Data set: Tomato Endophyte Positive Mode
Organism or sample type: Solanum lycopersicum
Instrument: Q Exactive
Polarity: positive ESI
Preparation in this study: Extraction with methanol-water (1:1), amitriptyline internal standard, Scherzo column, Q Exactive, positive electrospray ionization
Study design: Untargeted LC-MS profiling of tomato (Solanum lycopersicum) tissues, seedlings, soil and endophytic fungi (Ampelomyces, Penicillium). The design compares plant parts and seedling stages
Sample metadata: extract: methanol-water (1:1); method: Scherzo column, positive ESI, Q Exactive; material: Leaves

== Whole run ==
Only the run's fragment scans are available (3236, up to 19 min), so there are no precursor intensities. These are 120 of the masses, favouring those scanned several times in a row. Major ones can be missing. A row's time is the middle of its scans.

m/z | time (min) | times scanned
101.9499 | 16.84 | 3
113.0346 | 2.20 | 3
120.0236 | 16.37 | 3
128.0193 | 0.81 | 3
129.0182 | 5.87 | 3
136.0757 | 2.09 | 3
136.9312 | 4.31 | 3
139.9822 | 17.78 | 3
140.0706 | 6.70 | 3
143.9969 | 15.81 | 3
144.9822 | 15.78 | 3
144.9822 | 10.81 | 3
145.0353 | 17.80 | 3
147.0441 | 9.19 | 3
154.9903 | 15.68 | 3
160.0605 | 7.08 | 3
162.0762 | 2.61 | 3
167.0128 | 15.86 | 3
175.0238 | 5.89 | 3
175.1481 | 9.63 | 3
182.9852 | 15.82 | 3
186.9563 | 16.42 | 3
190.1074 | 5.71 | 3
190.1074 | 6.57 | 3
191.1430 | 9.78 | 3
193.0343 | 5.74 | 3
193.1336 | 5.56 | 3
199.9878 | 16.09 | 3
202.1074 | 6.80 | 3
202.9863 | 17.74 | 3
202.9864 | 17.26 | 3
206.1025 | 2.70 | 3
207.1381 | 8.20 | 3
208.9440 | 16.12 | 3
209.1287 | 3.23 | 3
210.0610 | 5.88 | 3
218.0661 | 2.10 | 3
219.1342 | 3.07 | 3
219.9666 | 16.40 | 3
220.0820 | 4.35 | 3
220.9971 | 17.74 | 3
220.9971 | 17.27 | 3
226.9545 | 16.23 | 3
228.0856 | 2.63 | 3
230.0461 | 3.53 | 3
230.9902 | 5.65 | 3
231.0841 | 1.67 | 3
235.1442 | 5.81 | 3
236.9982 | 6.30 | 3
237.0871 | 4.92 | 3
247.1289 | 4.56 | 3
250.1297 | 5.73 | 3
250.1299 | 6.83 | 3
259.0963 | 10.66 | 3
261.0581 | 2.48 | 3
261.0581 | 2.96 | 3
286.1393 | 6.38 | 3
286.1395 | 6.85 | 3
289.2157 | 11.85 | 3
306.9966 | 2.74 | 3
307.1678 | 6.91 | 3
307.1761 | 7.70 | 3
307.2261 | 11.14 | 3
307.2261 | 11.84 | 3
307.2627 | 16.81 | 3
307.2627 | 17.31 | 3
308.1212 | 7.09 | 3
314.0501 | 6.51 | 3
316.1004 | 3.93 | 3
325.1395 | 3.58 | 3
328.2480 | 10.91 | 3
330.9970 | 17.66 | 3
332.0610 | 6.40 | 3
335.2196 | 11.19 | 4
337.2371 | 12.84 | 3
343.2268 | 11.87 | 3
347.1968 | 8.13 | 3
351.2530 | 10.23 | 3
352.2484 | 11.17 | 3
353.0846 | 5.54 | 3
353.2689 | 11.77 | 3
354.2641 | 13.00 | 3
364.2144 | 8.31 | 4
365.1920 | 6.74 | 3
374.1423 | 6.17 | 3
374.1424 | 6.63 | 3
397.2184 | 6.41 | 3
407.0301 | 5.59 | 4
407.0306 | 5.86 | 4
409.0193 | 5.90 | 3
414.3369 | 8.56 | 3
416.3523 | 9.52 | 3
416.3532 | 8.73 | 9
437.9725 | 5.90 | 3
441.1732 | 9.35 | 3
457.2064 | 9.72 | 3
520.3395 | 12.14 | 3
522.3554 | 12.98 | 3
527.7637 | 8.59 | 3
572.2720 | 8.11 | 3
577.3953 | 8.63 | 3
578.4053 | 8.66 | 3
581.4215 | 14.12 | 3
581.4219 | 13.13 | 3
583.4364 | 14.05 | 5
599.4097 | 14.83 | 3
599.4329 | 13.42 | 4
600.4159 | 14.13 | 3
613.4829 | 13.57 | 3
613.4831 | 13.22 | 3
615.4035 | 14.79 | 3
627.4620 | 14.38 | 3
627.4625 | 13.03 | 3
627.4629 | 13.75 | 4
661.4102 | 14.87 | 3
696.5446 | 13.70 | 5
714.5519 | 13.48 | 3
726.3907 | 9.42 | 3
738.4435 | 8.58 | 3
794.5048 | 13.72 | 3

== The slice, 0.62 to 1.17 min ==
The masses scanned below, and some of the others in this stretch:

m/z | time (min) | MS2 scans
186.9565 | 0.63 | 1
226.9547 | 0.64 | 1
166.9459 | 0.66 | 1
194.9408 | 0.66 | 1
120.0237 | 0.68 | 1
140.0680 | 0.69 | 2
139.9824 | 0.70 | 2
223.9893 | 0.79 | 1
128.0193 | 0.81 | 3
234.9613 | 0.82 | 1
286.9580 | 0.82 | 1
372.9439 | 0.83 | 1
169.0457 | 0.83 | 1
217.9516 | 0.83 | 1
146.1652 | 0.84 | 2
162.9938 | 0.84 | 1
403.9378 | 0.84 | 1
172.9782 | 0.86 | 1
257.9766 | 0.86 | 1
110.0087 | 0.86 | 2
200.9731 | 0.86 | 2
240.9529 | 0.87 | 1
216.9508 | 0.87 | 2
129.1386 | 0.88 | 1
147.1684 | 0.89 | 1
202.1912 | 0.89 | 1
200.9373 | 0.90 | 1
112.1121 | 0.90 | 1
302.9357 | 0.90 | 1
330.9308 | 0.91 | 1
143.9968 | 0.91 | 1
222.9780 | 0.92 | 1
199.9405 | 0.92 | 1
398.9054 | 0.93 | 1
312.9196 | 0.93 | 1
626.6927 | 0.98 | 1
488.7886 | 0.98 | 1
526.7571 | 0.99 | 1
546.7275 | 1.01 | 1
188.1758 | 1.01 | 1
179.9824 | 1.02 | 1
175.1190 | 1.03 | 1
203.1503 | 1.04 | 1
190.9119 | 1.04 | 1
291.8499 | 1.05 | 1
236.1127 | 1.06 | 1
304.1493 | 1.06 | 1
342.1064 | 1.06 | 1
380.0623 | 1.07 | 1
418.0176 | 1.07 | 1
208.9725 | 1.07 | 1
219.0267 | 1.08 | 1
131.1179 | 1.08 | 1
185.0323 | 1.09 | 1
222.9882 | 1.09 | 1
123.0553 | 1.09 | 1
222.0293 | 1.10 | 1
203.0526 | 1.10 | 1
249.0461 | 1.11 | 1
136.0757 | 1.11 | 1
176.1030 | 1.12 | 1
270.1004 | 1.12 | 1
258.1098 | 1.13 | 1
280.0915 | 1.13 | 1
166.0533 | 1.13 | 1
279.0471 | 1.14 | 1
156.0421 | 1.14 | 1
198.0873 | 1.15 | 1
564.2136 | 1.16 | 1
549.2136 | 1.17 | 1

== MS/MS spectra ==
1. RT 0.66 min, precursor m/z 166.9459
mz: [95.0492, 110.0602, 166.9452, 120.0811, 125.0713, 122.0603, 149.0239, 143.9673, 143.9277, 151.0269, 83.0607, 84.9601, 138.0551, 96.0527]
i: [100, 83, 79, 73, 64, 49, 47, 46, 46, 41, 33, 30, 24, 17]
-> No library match. No formula scored well.

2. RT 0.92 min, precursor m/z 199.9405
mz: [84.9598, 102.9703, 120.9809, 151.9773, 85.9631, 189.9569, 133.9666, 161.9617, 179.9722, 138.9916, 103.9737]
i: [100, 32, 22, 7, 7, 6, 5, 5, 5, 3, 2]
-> Reads as inorganic or metal-containing ion.

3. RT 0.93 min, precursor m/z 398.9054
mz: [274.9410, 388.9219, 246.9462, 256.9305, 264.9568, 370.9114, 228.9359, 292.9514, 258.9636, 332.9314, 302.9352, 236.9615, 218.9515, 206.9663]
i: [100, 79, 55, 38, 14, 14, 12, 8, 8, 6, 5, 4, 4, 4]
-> Reads as inorganic or metal-containing ion.

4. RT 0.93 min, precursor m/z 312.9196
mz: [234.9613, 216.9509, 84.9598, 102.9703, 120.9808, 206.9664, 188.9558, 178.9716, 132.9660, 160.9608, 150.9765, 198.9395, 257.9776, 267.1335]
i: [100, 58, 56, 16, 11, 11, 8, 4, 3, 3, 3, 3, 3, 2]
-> Reads as inorganic or metal-containing ion.

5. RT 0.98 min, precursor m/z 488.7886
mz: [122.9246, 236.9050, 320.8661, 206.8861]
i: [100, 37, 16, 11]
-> Reads as inorganic or metal-containing ion.

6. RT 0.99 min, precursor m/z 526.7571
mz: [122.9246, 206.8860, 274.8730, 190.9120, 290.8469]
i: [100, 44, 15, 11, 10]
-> Reads as inorganic or metal-containing ion.

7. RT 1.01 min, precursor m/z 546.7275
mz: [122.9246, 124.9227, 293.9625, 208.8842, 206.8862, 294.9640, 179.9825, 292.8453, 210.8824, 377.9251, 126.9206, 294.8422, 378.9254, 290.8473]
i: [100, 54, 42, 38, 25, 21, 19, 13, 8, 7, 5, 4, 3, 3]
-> Reads as inorganic or metal-containing ion.

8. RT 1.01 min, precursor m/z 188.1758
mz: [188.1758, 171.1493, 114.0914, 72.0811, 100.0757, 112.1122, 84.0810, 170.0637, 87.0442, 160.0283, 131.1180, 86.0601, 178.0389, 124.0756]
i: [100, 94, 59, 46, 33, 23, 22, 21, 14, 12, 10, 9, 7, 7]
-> C9H21N3O, [M+H]+: N1-Acetylspermidine or an isomer (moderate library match). C(CCNC(C)=O)NCCCCN Could also be N8-Acetylspermidine (CC(O)=NCCCCNCCCN).
Fragment ions: 188.1758: C9H22N3O+ precursor | 171.1493: C9H19N2O+ (NH3 lost) | 131.1180: C6H15N2O+ (C3H7N lost) | 114.0914: C6H12NO+ (C3H10N2 lost) | 112.1122: C7H14N+ (C2H8N2O lost) | 100.0757: C5H10NO+ (C4H12N2 lost) | 84.0810: C5H10N+ | 72.0811: C4H10N+

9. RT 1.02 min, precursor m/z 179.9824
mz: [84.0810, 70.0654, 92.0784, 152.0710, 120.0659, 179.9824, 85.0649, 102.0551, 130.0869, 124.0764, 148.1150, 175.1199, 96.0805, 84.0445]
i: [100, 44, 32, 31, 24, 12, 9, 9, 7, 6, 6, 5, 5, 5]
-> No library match. No formula scored well.

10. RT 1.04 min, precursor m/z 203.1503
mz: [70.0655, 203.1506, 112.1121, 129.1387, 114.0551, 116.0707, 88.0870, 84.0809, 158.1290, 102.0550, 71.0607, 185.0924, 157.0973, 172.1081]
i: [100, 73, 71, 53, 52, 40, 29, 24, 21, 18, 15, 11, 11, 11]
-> C8H19N4O2+; most likely C8H18N4O2 as [M+H]+. No structure assigned.
Fragment ions: 203.1506: C8H19N4O2+ precursor | 172.1081: C7H14N3O2+ (CH5N lost) | 158.1290: C7H16N3O+ (CH3NO lost) | 157.0973: C7H13N2O2+ (CH6N2 lost) | 129.1387: C7H17N2+ (CH2N2O2 lost) | 116.0707: C5H10NO2+ (C3H9N3 lost) | 114.0551: C5H8NO2+ (C3H11N3 lost) | 112.1121: C7H14N+ (CH5N3O2 lost) | 102.0550: C4H8NO2+ | 88.0870: C3H10N3+ | 84.0809: C5H10N+ | 71.0607: C3H7N2+ | 70.0655: C4H8N+
Chance of each structure for C8H18N4O2 [M+H]+: 0.23 Symmetric dimethylarginine, CN=C(NC)NCCCC(N)C(=O)O | 0.77 none of these

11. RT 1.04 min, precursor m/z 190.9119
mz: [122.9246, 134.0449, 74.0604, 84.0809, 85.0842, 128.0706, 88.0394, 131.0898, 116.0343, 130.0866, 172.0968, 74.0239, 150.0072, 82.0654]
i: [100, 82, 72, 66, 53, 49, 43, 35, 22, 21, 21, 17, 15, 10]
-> Likely salt cluster ion: C2H2O4NaK2+. A better scan would help confirm this.

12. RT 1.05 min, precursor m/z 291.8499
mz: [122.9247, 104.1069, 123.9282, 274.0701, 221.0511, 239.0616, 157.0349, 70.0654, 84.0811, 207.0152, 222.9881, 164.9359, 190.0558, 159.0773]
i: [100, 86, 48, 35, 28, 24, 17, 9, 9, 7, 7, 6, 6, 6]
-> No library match. No formula scored well. Small ions: 84.0811 C5H10N+, 70.0654 C4H8N+.

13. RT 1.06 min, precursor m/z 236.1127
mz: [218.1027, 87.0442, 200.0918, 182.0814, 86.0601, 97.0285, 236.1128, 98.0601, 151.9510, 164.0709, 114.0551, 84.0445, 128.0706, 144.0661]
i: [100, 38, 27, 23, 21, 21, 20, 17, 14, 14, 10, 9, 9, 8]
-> C9H18NO6+; most likely C9H17NO6 as [M+H]+. No structure assigned. Class: Carboxylic acids and derivatives.
Fragment ions: 236.1128: C9H18NO6+ precursor | 218.1027: C9H16NO5+ (H2O lost) | 200.0918: C9H14NO4+ (2 H2O lost) | 182.0814: C9H12NO3+ (3 H2O lost) | 164.0709: C9H10NO2+ | 144.0661: C6H10NO3+ (C3H8O3 lost) | 128.0706: C6H10NO2+ | 114.0551: C5H8NO2+ | 98.0601: C5H8NO+ | 97.0285: C5H5O2+ | 87.0442: C4H7O2+ | 86.0601: C4H8NO+ | 84.0445: C4H6NO+

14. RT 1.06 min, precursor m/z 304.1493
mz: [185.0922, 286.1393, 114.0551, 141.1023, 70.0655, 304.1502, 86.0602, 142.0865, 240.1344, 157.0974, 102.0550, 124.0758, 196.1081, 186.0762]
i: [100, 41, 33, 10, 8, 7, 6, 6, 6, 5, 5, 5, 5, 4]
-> Likely Nicotianamine, NC(CCNC(CCN1CCC1C(=O)O)C(=O)O)C(=O)O (C12H21N3O6, [M+H]+).
Fragment ions: 304.1502: C12H22N3O6+ precursor | 286.1393: C12H20N3O5+ (H2O lost) | 240.1344: C11H18N3O3+ (CH2O2 + H2O lost) | 196.1081: C9H14N3O2+ | 186.0762: C8H12NO4+ from *C(CCN1CCC1C(=O)O)C(=O)O | 185.0922: C8H13N2O3+ | 157.0974: C7H13N2O2+ | 142.0865: C7H12NO2+ | 141.1023: C7H13N2O+ | 124.0758: C7H10NO+ | 114.0551: C5H8NO2+ from *CN1CCC1C(=O)O | 102.0550: C4H8NO2+ | 86.0602: C4H8NO+ | 70.0655: C4H8N+
Chance of each structure for C12H21N3O6 [M+H]+: 0.75 Nicotianamine, NC(CCNC(CCN1CCC1C(=O)O)C(=O)O)C(=O)O | 0.25 none of these

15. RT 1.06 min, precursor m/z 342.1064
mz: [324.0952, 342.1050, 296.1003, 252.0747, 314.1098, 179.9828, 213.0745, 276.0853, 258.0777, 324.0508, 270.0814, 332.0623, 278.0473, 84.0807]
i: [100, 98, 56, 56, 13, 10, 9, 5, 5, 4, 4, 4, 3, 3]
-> Elutes with scan 14, and the two masses fit one molecule, C12H21N3O6, as [M+H]+ there and [M+K]+ here. [M+K]+ of C12H21N3O6; best candidate, uncertain: Nicotianamine, NC(CCNC(CCN1CCC1C(=O)O)C(=O)O)C(=O)O. Class: Carboxylic acids and derivatives. Another ion of the same compound would help confirm this.
Fragment ions: 342.1050: C12H21KN3O6+ precursor | 324.0952: C12H19KN3O5+ (H2O lost) | 296.1003: C11H19KN3O4+ (CH2O2 lost) | 276.0853: C9H19KNO6+ (C3H2N2 lost) | 252.0747: C9H15KN3O3+ (C3H6O3 lost) | 179.9828: C6H5KO4+•

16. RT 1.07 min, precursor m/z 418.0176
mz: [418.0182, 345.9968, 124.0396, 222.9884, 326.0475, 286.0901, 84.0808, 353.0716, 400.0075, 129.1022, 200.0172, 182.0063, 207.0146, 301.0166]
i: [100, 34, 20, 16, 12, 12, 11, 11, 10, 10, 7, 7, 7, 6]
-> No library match. Ranked ion formulas (unconfirmed): C16H17ClNO6S2+ 0.12. Mass differences fit H2O to 400.0075. Small ions: 124.0396 C6H6NO2+, 84.0808 C5H10N+. Commonly read as 84.0808 (lysine or pipecolate immonium), though other structures fit.

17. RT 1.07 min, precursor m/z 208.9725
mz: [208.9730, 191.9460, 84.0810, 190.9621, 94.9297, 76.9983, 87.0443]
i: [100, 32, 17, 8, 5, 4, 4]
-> Reads as inorganic or metal-containing ion.

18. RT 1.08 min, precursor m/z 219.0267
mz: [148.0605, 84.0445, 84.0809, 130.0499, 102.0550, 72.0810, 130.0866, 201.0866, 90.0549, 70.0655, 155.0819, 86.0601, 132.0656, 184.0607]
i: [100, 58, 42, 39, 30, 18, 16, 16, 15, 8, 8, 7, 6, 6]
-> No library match. No formula scored well. Small ions: 130.0499 C5H8NO3+, 102.0550 C4H8NO2+, 90.0549 C3H8NO2+, 86.0601 C4H8NO+, 84.0445 C4H6NO+, 70.0655 C4H8N+. Commonly read as 84.0445 (glutamate or glutamine fragment), though other structures fit.

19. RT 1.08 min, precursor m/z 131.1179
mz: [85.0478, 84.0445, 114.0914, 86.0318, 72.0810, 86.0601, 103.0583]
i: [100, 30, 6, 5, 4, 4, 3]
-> C6H15N2O+; most likely C6H14N2O as [M+H]+. No structure assigned. Much of the strong signal is not assigned to this ion.

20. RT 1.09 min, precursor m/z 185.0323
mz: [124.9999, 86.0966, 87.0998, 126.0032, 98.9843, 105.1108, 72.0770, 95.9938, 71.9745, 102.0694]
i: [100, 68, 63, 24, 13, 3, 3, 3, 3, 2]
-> Tentative composition C5H10KN2O3+. Another ion of the same compound would help confirm this.

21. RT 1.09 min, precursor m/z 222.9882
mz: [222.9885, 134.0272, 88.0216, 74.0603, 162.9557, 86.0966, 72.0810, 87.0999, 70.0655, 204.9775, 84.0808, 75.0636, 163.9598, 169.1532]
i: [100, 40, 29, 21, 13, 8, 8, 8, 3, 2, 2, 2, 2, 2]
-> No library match. No formula scored well.

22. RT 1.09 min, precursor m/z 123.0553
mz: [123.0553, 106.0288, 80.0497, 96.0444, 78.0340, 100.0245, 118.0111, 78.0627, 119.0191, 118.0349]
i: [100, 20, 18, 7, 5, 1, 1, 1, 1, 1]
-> Likely Nicotinamide, NC(=O)c1cccnc1 (C6H6N2O, [M+H]+). Class: Pyridines and derivatives.
Fragment ions: 123.0553: C6H7N2O+ precursor | 106.0288: C6H4NO+ (NH3 lost) | 96.0444: C5H6NO+ (HCN lost) | 80.0497: C5H6N+ (HNCO lost) | 78.0340: C5H4N+ (CH3NO lost)
Chance of each structure for C6H6N2O [M+H]+: 0.76 Nicotinamide, NC(=O)c1cccnc1 | 0.13 4H-pyridine-4-carboxamide, NC(=O)C1C=C=NC=C1 | 0.04 5-methanimidoyl-1H-pyridin-2-one, N=Cc1ccc(=O)[nH]c1 | 0.07 none of these

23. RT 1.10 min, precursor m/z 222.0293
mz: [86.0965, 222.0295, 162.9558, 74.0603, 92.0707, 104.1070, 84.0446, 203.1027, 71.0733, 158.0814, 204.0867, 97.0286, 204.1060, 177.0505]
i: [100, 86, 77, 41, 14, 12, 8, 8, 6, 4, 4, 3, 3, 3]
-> Likely Phosphocholine, C[N+](C)(C)CCOP(=O)([O-])O (C5H14NO4P, [M+K]+).
Fragment ions: 222.0295: C5H14KNO4P+ precursor | 162.9558: C2H5KO4P+ (C3H9N lost) | 104.1070: C5H14NO+ choline | 86.0965: C5H12N+ | 84.0446: C4H6NO+ | 74.0603: C3H8NO+
Chance of each structure for C5H14NO4P [M+K]+: 0.88 Phosphocholine, C[N+](C)(C)CCOP(=O)([O-])O | 0.12 none of these

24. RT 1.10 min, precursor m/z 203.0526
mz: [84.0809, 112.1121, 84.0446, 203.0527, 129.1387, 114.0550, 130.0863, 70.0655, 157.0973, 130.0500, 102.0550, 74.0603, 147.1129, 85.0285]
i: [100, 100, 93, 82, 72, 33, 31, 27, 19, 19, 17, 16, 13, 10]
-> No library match. No formula scored well. Small ions: 130.0500 C5H8NO3+, 84.0446 C4H6NO+. Commonly read as 84.0446 (glutamate or glutamine fragment), though other structures fit.

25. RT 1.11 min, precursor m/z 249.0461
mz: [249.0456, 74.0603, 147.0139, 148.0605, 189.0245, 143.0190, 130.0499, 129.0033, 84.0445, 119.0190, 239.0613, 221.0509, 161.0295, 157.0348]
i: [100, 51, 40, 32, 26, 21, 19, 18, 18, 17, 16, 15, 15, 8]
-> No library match. No formula scored well. Mass differences fit CO to 221.0509, C2H4O2 to 189.0245.

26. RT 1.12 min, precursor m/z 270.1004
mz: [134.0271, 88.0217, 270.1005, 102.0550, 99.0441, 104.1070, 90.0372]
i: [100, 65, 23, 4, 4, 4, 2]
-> C9H20NO6S+; most likely C9H19NO6S as [M+H]+. No structure assigned.
Fragment ions: 270.1005: C9H20NO6S+ precursor | 134.0271: C4H8NO2S+ | 102.0550: C4H8NO2+ | 88.0217: C3H6NS+
Chance of each structure for C9H19NO6S [M+H]+: 0.18 NC(CCSCC(O)C(O)C(O)CO)C(=O)O (in silico) | 0.82 none of these

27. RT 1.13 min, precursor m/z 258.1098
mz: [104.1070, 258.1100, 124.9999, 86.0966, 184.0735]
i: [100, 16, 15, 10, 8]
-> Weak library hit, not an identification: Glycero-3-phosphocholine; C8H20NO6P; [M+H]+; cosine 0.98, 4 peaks. Ranked ion formulas (unconfirmed): C8H21NO6P+ 0.67; C10H21KNO4+ 0.09; C13H17NNaO3+ 0.09. Under C8H21NO6P+: fragments: 184.0735 C5H15NO4P+, 124.9999 C2H6O4P+, 104.1070 C5H14NO+, 86.0966 C5H12N+.

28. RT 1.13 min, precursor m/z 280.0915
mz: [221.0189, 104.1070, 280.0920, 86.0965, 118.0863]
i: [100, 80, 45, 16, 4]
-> Best structure, with high confidence: Glycero-3-phosphocholine, C[N+](C)(C)CCOP(=O)([O-])OCC(O)CO (C8H20NO6P, [M+Na]+).
Fragment ions: 280.0920: C8H20NNaO6P+ precursor | 221.0189: C5H11NaO6P+ from *CCOP(=O)([O-])OCC(O)CO | 104.1070: C5H14NO+ choline | 86.0965: C5H12N+
Chance of each structure for C8H20NO6P [M+Na]+: 0.98 Glycero-3-phosphocholine, C[N+](C)(C)CCOP(=O)([O-])OCC(O)CO | 0.02 none of these

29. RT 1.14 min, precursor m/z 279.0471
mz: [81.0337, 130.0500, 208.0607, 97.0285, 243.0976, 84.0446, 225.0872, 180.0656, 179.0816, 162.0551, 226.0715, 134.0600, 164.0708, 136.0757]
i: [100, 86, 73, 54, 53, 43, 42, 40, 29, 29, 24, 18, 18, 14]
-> Tentative composition C11H12NaO7+. Another ion of the same compound would help confirm this. Much of the strong signal is not assigned to this ion.

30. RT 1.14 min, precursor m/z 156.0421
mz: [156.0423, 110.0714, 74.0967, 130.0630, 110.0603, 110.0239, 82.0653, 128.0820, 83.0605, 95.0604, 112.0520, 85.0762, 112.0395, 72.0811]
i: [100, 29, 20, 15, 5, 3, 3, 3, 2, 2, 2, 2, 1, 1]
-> Tentative composition C5H11KNO2+. Another ion of the same compound would help confirm this.

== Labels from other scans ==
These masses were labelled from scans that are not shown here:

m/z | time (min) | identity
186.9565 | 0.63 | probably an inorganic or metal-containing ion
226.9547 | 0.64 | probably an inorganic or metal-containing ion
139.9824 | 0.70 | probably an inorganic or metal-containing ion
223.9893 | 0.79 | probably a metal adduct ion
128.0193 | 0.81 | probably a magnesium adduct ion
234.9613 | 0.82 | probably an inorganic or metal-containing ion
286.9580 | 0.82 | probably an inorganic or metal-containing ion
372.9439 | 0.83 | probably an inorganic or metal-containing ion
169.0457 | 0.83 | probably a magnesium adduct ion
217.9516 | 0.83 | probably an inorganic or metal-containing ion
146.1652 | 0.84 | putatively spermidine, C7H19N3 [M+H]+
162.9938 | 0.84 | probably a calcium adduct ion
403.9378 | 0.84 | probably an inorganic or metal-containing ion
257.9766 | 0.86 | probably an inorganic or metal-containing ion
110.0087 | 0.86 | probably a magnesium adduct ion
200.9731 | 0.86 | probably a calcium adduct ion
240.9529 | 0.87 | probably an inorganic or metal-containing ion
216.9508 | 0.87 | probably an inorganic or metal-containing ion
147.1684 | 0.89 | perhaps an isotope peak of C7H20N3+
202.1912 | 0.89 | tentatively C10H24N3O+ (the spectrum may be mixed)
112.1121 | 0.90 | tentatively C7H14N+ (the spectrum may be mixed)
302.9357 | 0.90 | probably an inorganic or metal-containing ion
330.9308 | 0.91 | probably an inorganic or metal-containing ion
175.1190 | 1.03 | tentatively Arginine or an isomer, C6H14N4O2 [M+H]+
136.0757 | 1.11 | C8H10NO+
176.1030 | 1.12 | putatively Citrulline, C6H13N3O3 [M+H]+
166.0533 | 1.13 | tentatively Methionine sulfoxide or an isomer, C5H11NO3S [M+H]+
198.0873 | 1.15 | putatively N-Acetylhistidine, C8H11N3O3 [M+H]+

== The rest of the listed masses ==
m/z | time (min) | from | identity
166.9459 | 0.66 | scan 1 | unassigned
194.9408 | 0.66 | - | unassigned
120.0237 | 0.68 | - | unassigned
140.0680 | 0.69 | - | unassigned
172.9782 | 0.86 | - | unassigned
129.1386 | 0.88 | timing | probably [M+H-NH3]+ of the molecule that gives 146.1652 (putatively spermidine)
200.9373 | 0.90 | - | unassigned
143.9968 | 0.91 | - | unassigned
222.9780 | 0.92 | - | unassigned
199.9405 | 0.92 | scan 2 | probably an inorganic or metal-containing ion
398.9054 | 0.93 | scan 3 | probably an inorganic or metal-containing ion
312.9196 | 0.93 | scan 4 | probably an inorganic or metal-containing ion
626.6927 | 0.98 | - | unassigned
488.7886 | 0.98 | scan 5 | probably an inorganic or metal-containing ion
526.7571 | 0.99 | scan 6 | probably an inorganic or metal-containing ion
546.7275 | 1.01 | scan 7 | probably an inorganic or metal-containing ion
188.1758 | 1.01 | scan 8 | tentatively N1-Acetylspermidine or an isomer, C9H21N3O [M+H]+
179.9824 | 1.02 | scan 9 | unassigned
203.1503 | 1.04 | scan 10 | probably C8H18N4O2 [M+H]+
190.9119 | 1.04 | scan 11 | probably a salt cluster ion
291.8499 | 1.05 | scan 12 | unassigned
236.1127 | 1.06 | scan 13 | probably C9H17NO6 [M+H]+
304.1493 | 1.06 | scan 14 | likely Nicotianamine, C12H21N3O6 [M+H]+
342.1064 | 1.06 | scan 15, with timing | probably [M+K]+ of the molecule that gives 304.1493 (likely Nicotianamine)
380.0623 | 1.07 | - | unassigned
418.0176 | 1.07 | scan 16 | unassigned
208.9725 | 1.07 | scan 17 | probably an inorganic or metal-containing ion
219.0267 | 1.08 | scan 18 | unassigned
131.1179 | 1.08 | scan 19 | probably C6H14N2O [M+H]+ (the spectrum may be mixed)
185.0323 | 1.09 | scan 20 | tentatively C5H10KN2O3+
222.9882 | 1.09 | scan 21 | unassigned
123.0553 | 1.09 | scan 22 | likely Nicotinamide, C6H6N2O [M+H]+
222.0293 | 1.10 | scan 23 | likely Phosphocholine, C5H14NO4P [M+K]+
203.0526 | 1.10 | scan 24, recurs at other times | unassigned (perhaps background, or a peak's tail)
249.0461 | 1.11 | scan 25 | unassigned
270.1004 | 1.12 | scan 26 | probably C9H19NO6S [M+H]+
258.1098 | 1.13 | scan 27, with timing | probably [M+H]+ of the molecule that gives 280.0915 (Glycero-3-phosphocholine)
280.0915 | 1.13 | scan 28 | Glycero-3-phosphocholine, C8H20NO6P [M+Na]+
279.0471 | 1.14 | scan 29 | tentatively C11H12NaO7+ (the spectrum may be mixed)
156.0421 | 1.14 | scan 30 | tentatively C5H11KNO2+
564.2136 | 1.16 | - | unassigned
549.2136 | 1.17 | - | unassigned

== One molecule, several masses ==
- At 0.84 min, 2 masses probably come from one molecule, putatively spermidine (C7H19N3): 146.1652 [M+H]+ and 129.1386 [M+H-NH3]+.
- At 1.06 min, 2 masses probably come from one molecule, likely Nicotianamine (C12H21N3O6): 304.1493 [M+H]+ and 342.1064 [M+K]+.
- At 1.13 min, 2 masses probably come from one molecule, Glycero-3-phosphocholine (C8H20NO6P): 280.0915 [M+Na]+ and 258.1098 [M+H]+.